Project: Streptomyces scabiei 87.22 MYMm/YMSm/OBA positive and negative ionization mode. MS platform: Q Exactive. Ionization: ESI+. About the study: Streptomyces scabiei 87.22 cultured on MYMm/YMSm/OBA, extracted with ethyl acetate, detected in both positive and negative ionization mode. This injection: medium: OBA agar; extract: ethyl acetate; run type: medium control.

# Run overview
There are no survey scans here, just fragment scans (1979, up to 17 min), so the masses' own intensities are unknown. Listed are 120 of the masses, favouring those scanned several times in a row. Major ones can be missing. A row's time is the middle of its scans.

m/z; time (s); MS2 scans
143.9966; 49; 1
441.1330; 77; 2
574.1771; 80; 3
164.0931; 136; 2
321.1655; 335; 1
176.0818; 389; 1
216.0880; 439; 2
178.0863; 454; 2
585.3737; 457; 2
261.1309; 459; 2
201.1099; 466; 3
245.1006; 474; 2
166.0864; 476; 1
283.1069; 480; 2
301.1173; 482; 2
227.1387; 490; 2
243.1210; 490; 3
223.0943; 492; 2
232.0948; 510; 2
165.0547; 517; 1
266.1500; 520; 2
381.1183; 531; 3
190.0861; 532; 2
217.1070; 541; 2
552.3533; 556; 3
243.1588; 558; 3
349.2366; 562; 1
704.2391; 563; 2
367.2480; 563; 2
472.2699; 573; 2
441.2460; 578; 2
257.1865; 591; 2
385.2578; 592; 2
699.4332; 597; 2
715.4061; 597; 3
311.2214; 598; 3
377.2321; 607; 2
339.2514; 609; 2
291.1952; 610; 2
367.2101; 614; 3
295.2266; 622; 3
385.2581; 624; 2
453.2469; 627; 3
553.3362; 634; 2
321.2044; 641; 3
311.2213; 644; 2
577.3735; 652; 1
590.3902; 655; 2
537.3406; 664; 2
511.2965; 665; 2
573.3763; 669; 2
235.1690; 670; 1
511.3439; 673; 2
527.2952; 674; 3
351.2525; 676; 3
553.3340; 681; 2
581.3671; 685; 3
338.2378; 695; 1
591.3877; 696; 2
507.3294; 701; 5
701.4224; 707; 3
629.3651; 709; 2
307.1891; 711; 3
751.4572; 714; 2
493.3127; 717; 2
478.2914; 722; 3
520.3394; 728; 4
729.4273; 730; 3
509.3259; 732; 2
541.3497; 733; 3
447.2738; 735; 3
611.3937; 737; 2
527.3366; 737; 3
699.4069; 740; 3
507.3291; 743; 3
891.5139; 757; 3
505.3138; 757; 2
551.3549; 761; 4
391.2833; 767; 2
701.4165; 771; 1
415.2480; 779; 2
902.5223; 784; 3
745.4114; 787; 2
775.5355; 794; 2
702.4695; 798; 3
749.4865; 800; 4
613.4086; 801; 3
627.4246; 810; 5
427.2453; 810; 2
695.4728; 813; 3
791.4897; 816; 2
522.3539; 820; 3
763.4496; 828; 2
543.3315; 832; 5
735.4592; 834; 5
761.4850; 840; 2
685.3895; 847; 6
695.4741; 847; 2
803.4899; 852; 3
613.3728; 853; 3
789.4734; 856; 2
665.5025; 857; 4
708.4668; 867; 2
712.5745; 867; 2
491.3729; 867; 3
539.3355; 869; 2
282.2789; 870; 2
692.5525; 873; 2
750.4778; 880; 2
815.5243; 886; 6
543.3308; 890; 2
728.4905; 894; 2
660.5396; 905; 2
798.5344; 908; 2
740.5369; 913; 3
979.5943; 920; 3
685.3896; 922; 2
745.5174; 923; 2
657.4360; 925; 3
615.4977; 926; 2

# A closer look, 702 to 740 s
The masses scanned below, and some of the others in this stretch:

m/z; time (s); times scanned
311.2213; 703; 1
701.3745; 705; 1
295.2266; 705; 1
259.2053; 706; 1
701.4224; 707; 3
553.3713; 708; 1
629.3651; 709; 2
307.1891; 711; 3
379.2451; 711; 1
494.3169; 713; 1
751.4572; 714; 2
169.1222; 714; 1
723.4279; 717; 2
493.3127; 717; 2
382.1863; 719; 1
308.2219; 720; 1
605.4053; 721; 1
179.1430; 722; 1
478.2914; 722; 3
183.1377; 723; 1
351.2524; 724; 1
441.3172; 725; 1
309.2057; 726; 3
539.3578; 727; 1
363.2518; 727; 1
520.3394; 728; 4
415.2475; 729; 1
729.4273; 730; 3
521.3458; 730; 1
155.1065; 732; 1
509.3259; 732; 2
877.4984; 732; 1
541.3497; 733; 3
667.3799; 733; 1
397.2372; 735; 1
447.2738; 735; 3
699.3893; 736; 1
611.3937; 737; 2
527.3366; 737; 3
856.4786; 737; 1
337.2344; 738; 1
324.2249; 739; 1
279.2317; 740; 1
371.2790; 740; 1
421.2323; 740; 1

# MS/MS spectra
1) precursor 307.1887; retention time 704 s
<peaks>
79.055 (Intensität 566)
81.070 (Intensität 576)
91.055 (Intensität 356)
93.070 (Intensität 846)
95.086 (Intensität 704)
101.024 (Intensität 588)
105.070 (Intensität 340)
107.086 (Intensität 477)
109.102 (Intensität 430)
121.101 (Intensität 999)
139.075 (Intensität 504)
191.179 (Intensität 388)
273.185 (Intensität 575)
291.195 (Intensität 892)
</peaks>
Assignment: Fragments with one fitting formula: 121.101 C9H13+, 109.102 C8H13+, 107.086 C8H11+, 105.070 C8H9+, 101.024 C4H5O3+, 95.086 C7H11+, 93.070 C7H9+, 91.055 C7H7+, 81.070 C6H9+, 79.055 C6H7+. Often a marker: 91.055 (benzyl or tropylium); isomers are possible.

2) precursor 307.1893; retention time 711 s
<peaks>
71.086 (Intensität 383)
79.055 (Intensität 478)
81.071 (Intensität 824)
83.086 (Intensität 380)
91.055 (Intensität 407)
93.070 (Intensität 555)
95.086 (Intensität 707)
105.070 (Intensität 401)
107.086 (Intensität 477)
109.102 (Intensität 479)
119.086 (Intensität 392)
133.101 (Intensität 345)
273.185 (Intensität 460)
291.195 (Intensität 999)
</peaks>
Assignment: The ion is C18H27O4+. Estimated probability 0.96.
Peak formulas, by exact mass:
71.086 = C5H11+
79.055 = C6H7+
81.071 = C6H9+
83.086 = C6H11+
91.055 = C7H7+
93.070 = C7H9+
95.086 = C7H11+
105.070 = C8H9+
107.086 = C8H11+
109.102 = C8H13+ (C10H14O4 lost)
119.086 = C9H11+ (C9H16O4 lost)
133.101 = C10H13+ (C8H14O4 lost)

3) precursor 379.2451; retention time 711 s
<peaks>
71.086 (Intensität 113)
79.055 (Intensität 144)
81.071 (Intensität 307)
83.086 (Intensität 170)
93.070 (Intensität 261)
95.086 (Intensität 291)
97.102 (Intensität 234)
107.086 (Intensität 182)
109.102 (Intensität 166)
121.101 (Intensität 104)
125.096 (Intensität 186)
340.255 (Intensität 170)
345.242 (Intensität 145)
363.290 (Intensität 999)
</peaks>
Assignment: Fragments with one fitting formula: 125.096 C8H13O+, 121.101 C9H13+, 109.102 C8H13+, 107.086 C8H11+, 97.102 C7H13+, 95.086 C7H11+, 93.070 C7H9+, 83.086 C6H11+.

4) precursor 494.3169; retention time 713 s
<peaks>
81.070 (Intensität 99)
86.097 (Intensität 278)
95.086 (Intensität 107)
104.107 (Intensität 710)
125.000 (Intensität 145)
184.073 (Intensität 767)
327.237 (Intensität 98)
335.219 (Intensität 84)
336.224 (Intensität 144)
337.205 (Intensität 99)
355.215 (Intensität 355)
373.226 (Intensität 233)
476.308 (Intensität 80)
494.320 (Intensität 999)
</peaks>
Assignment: Neutral losses: H2O to 476.308. Fragments with one fitting formula: 104.107 C5H14NO+, 95.086 C7H11+, 86.097 C5H12N+, 81.070 C6H9+. Often a marker: 104.107 (choline); isomers are possible.

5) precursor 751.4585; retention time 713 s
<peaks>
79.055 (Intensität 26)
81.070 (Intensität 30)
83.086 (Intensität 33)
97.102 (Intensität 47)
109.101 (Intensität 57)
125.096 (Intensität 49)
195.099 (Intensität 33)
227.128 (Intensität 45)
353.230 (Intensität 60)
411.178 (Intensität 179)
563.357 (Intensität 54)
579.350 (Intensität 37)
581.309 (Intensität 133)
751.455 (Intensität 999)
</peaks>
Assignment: Fragments with one fitting formula: 125.096 C8H13O+, 109.101 C8H13+, 97.102 C7H13+, 81.070 C6H9+, 79.055 C6H7+.

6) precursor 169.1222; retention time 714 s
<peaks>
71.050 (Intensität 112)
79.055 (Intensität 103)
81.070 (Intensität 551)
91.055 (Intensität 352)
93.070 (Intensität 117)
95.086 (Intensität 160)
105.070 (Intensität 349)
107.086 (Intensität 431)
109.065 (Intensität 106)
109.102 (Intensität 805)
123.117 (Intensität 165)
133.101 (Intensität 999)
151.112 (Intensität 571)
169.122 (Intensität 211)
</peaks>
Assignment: Ion C10H17O2+, likely [M+H]+ of C10H16O2; structure open. Estimated probability 0.92.
Peak formulas, by exact mass:
71.050 = C4H7O+ (C6H10O lost)
79.055 = C6H7+ (C4H10O2 lost)
81.070 = C6H9+ (C4H8O2 lost)
91.055 = C7H7+
93.070 = C7H9+ (C3H8O2 lost)
95.086 = C7H11+ (C3H6O2 lost)
105.070 = C8H9+
107.086 = C8H11+ (C2H6O2 lost)
109.065 = C7H9O+ (C3H8O lost)
109.102 = C8H13+ (C2H4O2 lost)
123.117 = C9H15+ (CH2O2 lost)
133.101 = C10H13+ (2 H2O lost)
151.112 = C10H15O+ (H2O lost)
169.122 = C10H17O2+ precursor

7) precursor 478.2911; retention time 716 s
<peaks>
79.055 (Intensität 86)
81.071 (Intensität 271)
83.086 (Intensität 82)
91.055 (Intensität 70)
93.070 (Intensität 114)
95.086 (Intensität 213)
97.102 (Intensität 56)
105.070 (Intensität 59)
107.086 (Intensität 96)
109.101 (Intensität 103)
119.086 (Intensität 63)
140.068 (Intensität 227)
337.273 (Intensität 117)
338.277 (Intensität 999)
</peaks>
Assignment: Ion formula probably C23H45NO7P+. This scan alone may not settle the call.

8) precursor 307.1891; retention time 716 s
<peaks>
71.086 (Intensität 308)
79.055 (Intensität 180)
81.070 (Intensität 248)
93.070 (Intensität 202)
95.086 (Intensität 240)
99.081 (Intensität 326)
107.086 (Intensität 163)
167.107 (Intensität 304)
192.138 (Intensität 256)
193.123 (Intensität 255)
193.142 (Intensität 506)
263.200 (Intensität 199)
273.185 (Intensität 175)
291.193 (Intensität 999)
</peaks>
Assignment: Ion formula probably C18H27O4+. This scan alone may not settle the call. Estimated probability 0.83.
Peak formulas, by exact mass:
71.086 = C5H11+
79.055 = C6H7+
81.070 = C6H9+
93.070 = C7H9+
95.086 = C7H11+
99.081 = C6H11O+
107.086 = C8H11+
167.107 = C10H15O2+ (C8H12O2 lost)
193.123 = C12H17O2+ (C6H10O2 lost)

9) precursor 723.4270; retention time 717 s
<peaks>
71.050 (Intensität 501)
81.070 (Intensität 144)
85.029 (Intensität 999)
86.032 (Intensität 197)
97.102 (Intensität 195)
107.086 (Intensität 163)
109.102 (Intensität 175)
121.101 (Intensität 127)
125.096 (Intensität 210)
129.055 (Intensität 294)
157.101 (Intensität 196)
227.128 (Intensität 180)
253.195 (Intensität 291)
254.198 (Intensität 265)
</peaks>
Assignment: Fragments with one fitting formula: 157.101 C12H13+, 129.055 C6H9O3+, 125.096 C8H13O+, 121.101 C9H13+, 109.102 C8H13+, 107.086 C8H11+, 97.102 C7H13+, 85.029 C4H5O2+, 81.070 C6H9+.

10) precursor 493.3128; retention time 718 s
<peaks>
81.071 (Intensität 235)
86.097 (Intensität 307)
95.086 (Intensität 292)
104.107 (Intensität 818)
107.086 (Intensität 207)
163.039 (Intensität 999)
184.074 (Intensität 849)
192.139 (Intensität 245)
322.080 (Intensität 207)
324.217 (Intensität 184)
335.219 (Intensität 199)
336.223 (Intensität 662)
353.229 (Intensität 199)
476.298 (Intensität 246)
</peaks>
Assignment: Fragments with one fitting formula: 107.086 C8H11+, 104.107 C5H14NO+, 95.086 C7H11+. Often a marker: 104.107 (choline); isomers are possible.

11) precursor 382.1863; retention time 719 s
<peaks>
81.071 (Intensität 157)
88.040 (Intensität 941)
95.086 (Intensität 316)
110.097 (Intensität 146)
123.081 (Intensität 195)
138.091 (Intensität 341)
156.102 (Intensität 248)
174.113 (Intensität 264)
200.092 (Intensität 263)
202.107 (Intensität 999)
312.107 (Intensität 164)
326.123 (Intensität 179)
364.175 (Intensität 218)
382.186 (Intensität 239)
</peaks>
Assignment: Ion C19H28NO7+, likely [M+H]+ of C19H27NO7; structure open. Estimated probability 0.76.
Peak formulas, by exact mass:
81.071 = C6H9+
88.040 = C3H6NO2+
95.086 = C7H11+
110.097 = C7H12N+
123.081 = C8H11O+
138.091 = C8H12NO+
156.102 = C8H14NO2+
174.113 = C8H16NO3+
200.092 = C9H14NO4+ (C10H14O3 lost)
202.107 = C9H16NO4+ (C10H12O3 lost)
312.107 = C14H18NO7+ (C5H10 lost)
364.175 = C19H26NO6+ (H2O lost)
382.186 = C19H28NO7+ precursor

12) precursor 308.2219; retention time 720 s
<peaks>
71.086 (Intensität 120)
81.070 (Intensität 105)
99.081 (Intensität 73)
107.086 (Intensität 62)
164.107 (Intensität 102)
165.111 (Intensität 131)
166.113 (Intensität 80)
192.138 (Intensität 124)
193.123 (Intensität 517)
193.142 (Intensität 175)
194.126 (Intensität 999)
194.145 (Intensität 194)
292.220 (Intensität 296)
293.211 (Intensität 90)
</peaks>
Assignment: The ion is C18H30NO3+. Some main peaks are unassigned, so the spectrum may be mixed.

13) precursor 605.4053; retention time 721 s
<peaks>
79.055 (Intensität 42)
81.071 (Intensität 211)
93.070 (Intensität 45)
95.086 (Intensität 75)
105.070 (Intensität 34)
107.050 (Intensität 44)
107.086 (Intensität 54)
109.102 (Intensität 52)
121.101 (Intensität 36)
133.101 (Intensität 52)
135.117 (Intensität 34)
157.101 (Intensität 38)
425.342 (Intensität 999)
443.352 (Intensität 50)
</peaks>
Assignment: Ion formula probably C35H57O8+. Estimated probability 0.56.
Peak formulas, by exact mass:
79.055 = C6H7+
81.071 = C6H9+
93.070 = C7H9+
95.086 = C7H11+
107.050 = C7H7O+
107.086 = C8H11+
109.102 = C8H13+
133.101 = C10H13+
425.342 = C29H45O2+ (C6H12O6 lost)
443.352 = C29H47O3+ (C6H10O5 lost)

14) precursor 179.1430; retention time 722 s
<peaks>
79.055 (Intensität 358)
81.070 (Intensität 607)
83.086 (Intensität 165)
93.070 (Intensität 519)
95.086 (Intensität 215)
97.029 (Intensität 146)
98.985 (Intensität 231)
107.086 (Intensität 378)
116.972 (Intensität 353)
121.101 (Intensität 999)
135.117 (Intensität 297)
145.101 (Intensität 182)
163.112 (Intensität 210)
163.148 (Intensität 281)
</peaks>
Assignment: The ion is C12H19O+. Estimated probability 1.00.
Peak formulas, by exact mass:
79.055 = C6H7+ (C6H12O lost)
81.070 = C6H9+ (C6H10O lost)
83.086 = C6H11+ (C6H8O lost)
93.070 = C7H9+ (C5H10O lost)
95.086 = C7H11+ (C5H8O lost)
107.086 = C8H11+ (C4H8O lost)
121.101 = C9H13+ (C3H6O lost)
135.117 = C10H15+ (C2H4O lost)
145.101 = C11H13+
163.112 = C11H15O+ (CH4 lost)

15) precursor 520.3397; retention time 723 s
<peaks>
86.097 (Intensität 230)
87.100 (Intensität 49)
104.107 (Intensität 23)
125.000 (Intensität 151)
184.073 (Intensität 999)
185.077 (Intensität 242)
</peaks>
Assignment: Lipid: LPC 18:2 (C26H50NO7P, [M+H]+).
Peak formulas, by exact mass:
86.097 = C5H12N+
125.000 = C2H6O4P+
184.073 = C5H15NO4P+

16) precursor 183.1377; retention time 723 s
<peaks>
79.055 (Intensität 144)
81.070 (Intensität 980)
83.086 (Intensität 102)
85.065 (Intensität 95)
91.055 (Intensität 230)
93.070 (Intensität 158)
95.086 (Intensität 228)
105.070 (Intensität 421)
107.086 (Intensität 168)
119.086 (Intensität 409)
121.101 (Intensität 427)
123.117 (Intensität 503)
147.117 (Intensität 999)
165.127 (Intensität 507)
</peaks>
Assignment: The ion is C11H19O2+. Estimated probability 1.00.
Peak formulas, by exact mass:
79.055 = C6H7+ (C5H12O2 lost)
81.070 = C6H9+ (C5H10O2 lost)
83.086 = C6H11+ (C5H8O2 lost)
85.065 = C5H9O+ (C6H10O lost)
91.055 = C7H7+
93.070 = C7H9+ (C4H10O2 lost)
95.086 = C7H11+ (C4H8O2 lost)
105.070 = C8H9+
107.086 = C8H11+ (C3H8O2 lost)
119.086 = C9H11+
121.101 = C9H13+ (C2H6O2 lost)
123.117 = C9H15+ (C2H4O2 lost)
147.117 = C11H15+ (2 H2O lost)
165.127 = C11H17O+ (H2O lost)

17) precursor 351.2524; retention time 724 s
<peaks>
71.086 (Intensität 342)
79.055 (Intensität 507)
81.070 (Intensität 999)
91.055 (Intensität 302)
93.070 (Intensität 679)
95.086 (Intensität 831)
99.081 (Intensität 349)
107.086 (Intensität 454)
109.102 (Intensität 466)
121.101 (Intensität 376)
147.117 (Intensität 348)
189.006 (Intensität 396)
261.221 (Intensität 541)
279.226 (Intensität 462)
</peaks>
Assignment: Tentatively the lipid FA 18:3 ester of lactic acid (C21H34O4, [M+H]+). Estimated probability 0.53.
Peak formulas, by exact mass:
71.086 = C5H11+
79.055 = C6H7+
81.070 = C6H9+
91.055 = C7H7+
93.070 = C7H9+
95.086 = C7H11+
99.081 = C6H11O+
107.086 = C8H11+
109.102 = C8H13+
121.101 = C9H13+
147.117 = C11H15+
261.221 = C18H29O+ (C3H6O3 lost)

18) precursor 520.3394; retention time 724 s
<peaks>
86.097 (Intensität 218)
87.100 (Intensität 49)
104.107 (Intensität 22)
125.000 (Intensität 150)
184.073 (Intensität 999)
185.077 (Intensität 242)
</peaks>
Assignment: Fragments are those of a lysophosphatidylcholine. Mass fits LPC 18:2, C26H50NO7P, as [M+H]+. Double-bond position and branching are not determined.
Peak formulas, by exact mass:
86.097 = C5H12N+
125.000 = C2H6O4P+
184.073 = C5H15NO4P+

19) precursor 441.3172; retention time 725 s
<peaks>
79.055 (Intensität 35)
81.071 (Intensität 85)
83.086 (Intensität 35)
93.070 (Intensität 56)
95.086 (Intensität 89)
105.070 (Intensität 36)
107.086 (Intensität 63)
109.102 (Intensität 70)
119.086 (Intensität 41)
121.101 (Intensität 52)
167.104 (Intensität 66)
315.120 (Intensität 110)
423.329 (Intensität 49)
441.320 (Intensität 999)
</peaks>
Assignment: Fragments with one fitting formula: 121.101 C9H13+, 119.086 C9H11+, 109.102 C8H13+, 107.086 C8H11+, 105.070 C8H9+, 95.086 C7H11+, 93.070 C7H9+, 83.086 C6H11+, 81.071 C6H9+, 79.055 C6H7+.

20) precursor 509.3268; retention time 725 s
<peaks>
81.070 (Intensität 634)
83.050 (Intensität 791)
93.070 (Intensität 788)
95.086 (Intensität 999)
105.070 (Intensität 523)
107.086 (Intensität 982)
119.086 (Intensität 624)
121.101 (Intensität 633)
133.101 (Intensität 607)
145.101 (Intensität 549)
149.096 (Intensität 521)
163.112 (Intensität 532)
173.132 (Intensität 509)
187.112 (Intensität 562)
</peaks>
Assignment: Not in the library, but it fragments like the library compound (C#CCOC(=O)C1(C)CCC2(C)CCC3(C)C(=C2C1)CC(=O)C1C2(C)CCC(OC(C)=O)C(C)(C)C2CCC13C) offset by -42.0470 = -C3H6. (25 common, 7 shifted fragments) Ion C32H45O5+, neutral C32H44O5. The scaffold is a hypothesis.
Peak formulas, by exact mass:
81.070 = C6H9+
83.050 = C5H7O+
93.070 = C7H9+
95.086 = C7H11+
105.070 = C8H9+
107.086 = C8H11+
119.086 = C9H11+
121.101 = C9H13+
133.101 = C10H13+
145.101 = C11H13+
149.096 = C10H13O+
173.132 = C13H17+

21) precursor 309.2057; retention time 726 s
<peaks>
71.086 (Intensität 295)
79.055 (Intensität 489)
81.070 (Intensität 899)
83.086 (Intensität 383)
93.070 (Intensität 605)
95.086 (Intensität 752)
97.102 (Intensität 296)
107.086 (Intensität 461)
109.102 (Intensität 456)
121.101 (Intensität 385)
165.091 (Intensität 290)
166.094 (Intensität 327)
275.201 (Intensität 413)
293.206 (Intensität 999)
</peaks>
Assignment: The ion is C18H29O4+. Estimated probability 0.99.
Peak formulas, by exact mass:
71.086 = C5H11+
79.055 = C6H7+
81.070 = C6H9+
83.086 = C6H11+
93.070 = C7H9+
95.086 = C7H11+
97.102 = C7H13+
107.086 = C8H11+
109.102 = C8H13+
121.101 = C9H13+ (C9H16O4 lost)
165.091 = C10H13O2+ (C8H16O2 lost)

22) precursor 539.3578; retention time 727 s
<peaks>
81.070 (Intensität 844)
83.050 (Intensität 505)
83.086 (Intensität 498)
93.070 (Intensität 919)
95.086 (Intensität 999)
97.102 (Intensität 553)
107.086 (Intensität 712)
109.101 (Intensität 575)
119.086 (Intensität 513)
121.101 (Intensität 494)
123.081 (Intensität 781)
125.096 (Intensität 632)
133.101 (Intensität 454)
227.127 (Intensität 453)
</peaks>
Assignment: Tentative formulas, best first: C30H51O8+, score 0.90. Assuming C30H51O8+: fragments: 227.127 C12H19O4+, 133.101 C10H13+, 125.096 C8H13O+, 123.081 C8H11O+, 121.101 C9H13+, 119.086 C9H11+, 109.101 C8H13+, 107.086 C8H11+, 97.102 C7H13+, 95.086 C7H11+, 93.070 C7H9+, 83.086 C6H11+, 83.050 C5H7O+, 81.070 C6H9+.

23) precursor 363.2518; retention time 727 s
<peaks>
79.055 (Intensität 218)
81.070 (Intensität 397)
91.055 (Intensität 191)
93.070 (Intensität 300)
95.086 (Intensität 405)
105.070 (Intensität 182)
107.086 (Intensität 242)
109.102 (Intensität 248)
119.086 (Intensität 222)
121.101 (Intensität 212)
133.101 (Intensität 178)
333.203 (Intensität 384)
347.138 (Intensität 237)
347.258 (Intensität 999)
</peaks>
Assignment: Fragments with one fitting formula: 133.101 C10H13+, 121.101 C9H13+, 119.086 C9H11+, 109.102 C8H13+, 107.086 C8H11+, 105.070 C8H9+, 95.086 C7H11+, 93.070 C7H9+, 91.055 C7H7+, 81.070 C6H9+, 79.055 C6H7+. Often a marker: 91.055 (benzyl or tropylium); isomers are possible. Tentative formulas, best first: C22H35O4+, score 0.33. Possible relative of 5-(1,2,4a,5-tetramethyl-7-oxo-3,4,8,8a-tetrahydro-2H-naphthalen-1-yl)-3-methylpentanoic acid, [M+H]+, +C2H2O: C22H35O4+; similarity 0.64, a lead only.

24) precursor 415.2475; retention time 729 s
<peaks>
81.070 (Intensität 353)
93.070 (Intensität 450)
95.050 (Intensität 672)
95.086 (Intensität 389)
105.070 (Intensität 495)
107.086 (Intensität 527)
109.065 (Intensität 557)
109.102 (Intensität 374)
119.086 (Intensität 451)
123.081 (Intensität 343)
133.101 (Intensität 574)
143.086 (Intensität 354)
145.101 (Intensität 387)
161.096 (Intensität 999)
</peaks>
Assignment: The ion is C25H35O5+. Estimated probability 0.98.
Peak formulas, by exact mass:
81.070 = C6H9+
93.070 = C7H9+
95.050 = C6H7O+
95.086 = C7H11+
105.070 = C8H9+
107.086 = C8H11+
109.065 = C7H9O+
109.102 = C8H13+
119.086 = C9H11+
123.081 = C8H11O+
133.101 = C10H13+
143.086 = C11H11+
145.101 = C11H13+
161.096 = C11H13O+

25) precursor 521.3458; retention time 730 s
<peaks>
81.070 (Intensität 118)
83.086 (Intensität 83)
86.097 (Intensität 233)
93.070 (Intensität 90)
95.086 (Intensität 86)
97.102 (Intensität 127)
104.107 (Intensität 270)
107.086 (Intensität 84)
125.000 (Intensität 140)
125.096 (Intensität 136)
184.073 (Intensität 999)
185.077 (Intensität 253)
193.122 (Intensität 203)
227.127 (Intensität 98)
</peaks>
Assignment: Fragments with one fitting formula: 125.096 C8H13O+, 107.086 C8H11+, 104.107 C5H14NO+, 97.102 C7H13+, 95.086 C7H11+, 93.070 C7H9+, 86.097 C5H12N+, 83.086 C6H11+, 81.070 C6H9+. Often a marker: 104.107 (choline); isomers are possible.

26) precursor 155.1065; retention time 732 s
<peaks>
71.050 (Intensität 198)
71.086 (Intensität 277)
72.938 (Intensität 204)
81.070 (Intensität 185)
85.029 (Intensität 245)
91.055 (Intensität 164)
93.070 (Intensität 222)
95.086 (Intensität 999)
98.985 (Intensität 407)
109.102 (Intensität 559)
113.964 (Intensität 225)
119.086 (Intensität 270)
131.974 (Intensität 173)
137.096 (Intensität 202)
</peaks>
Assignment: Ion C9H15O2+, likely [M+H]+ of C9H14O2; structure open. Estimated probability 0.82.
Peak formulas, by exact mass:
71.050 = C4H7O+ (C5H8O lost)
71.086 = C5H11+ (C4H4O2 lost)
81.070 = C6H9+ (C3H6O2 lost)
85.029 = C4H5O2+ (C5H10 lost)
91.055 = C7H7+
93.070 = C7H9+ (C2H6O2 lost)
95.086 = C7H11+ (C2H4O2 lost)
109.102 = C8H13+ (CH2O2 lost)
119.086 = C9H11+ (2 H2O lost)
137.096 = C9H13O+ (H2O lost)

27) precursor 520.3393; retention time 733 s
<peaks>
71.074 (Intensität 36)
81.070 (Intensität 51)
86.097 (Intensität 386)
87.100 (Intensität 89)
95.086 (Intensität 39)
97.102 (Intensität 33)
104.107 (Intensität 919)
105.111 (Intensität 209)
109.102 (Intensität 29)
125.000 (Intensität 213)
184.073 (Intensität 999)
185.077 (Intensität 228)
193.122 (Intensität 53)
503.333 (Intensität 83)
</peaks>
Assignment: [M+H]+ of LPC 18:2, C26H50NO7P (rule-based lipid annotation). The chain is known only by its carbons and double bonds.
Peak formulas, by exact mass:
81.070 = C6H9+
86.097 = C5H12N+
104.107 = C5H14NO+
125.000 = C2H6O4P+
184.073 = C5H15NO4P+
193.122 = C12H17O2+

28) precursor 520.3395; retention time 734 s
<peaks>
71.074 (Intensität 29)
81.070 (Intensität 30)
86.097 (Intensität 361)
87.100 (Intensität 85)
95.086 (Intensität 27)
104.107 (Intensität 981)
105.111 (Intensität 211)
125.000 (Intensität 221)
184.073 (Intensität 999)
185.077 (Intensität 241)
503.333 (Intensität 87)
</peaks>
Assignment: Fragments are those of a lysophosphatidylcholine. Mass fits LPC 18:2, C26H50NO7P, as [M+H]+. Double-bond position and branching are not determined.
Peak formulas, by exact mass:
86.097 = C5H12N+
104.107 = C5H14NO+
125.000 = C2H6O4P+
184.073 = C5H15NO4P+

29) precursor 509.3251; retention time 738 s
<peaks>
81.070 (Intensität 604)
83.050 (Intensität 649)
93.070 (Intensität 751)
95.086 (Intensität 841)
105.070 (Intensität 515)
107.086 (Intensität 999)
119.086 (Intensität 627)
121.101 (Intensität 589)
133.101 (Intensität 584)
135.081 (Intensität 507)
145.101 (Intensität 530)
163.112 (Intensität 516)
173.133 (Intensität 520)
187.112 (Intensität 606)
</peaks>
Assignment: Ion formula probably C32H45O5+. Estimated probability 0.79.
Peak formulas, by exact mass:
81.070 = C6H9+
83.050 = C5H7O+
93.070 = C7H9+
95.086 = C7H11+
105.070 = C8H9+
107.086 = C8H11+
119.086 = C9H11+
121.101 = C9H13+
133.101 = C10H13+
135.081 = C9H11O+
145.101 = C11H13+
163.112 = C11H15O+
173.133 = C13H17+
187.112 = C13H15O+

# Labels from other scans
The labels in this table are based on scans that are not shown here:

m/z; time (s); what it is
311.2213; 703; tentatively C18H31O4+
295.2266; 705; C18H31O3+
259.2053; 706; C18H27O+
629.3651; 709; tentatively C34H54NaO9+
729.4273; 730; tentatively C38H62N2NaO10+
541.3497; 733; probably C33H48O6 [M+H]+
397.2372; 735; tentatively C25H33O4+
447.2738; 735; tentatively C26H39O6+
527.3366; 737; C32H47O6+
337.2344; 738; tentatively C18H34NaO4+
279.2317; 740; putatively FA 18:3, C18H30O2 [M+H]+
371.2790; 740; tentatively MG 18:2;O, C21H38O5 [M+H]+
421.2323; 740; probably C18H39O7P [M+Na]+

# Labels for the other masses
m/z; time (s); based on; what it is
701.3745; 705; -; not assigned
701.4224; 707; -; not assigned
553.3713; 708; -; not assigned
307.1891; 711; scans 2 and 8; C18H27O4+
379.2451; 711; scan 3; not assigned
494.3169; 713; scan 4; not assigned
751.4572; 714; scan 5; not assigned
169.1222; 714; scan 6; probably C10H16O2 [M+H]+
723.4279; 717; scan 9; not assigned
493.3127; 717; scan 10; not assigned
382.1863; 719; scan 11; probably C19H27NO7 [M+H]+
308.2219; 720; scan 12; probably C18H30NO3+ (the spectrum may be mixed)
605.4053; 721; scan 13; tentatively C35H57O8+
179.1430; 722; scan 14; C12H19O+
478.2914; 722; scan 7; tentatively C23H45NO7P+
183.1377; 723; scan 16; C11H19O2+
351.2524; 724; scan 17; tentatively FA 18:3 ester of lactic acid, C21H34O4 [M+H]+
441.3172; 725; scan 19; not assigned
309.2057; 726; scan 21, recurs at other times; C18H29O4+ (perhaps background, or a peak's tail)
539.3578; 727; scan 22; not assigned
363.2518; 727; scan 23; not assigned
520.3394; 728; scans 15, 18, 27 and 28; LPC 18:2, C26H50NO7P [M+H]+
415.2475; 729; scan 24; C25H35O5+
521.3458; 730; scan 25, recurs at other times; not assigned (perhaps background, or a peak's tail)
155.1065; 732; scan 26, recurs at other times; probably C9H14O2 [M+H]+ (perhaps background, or a peak's tail)
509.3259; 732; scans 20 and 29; C32H45O5+
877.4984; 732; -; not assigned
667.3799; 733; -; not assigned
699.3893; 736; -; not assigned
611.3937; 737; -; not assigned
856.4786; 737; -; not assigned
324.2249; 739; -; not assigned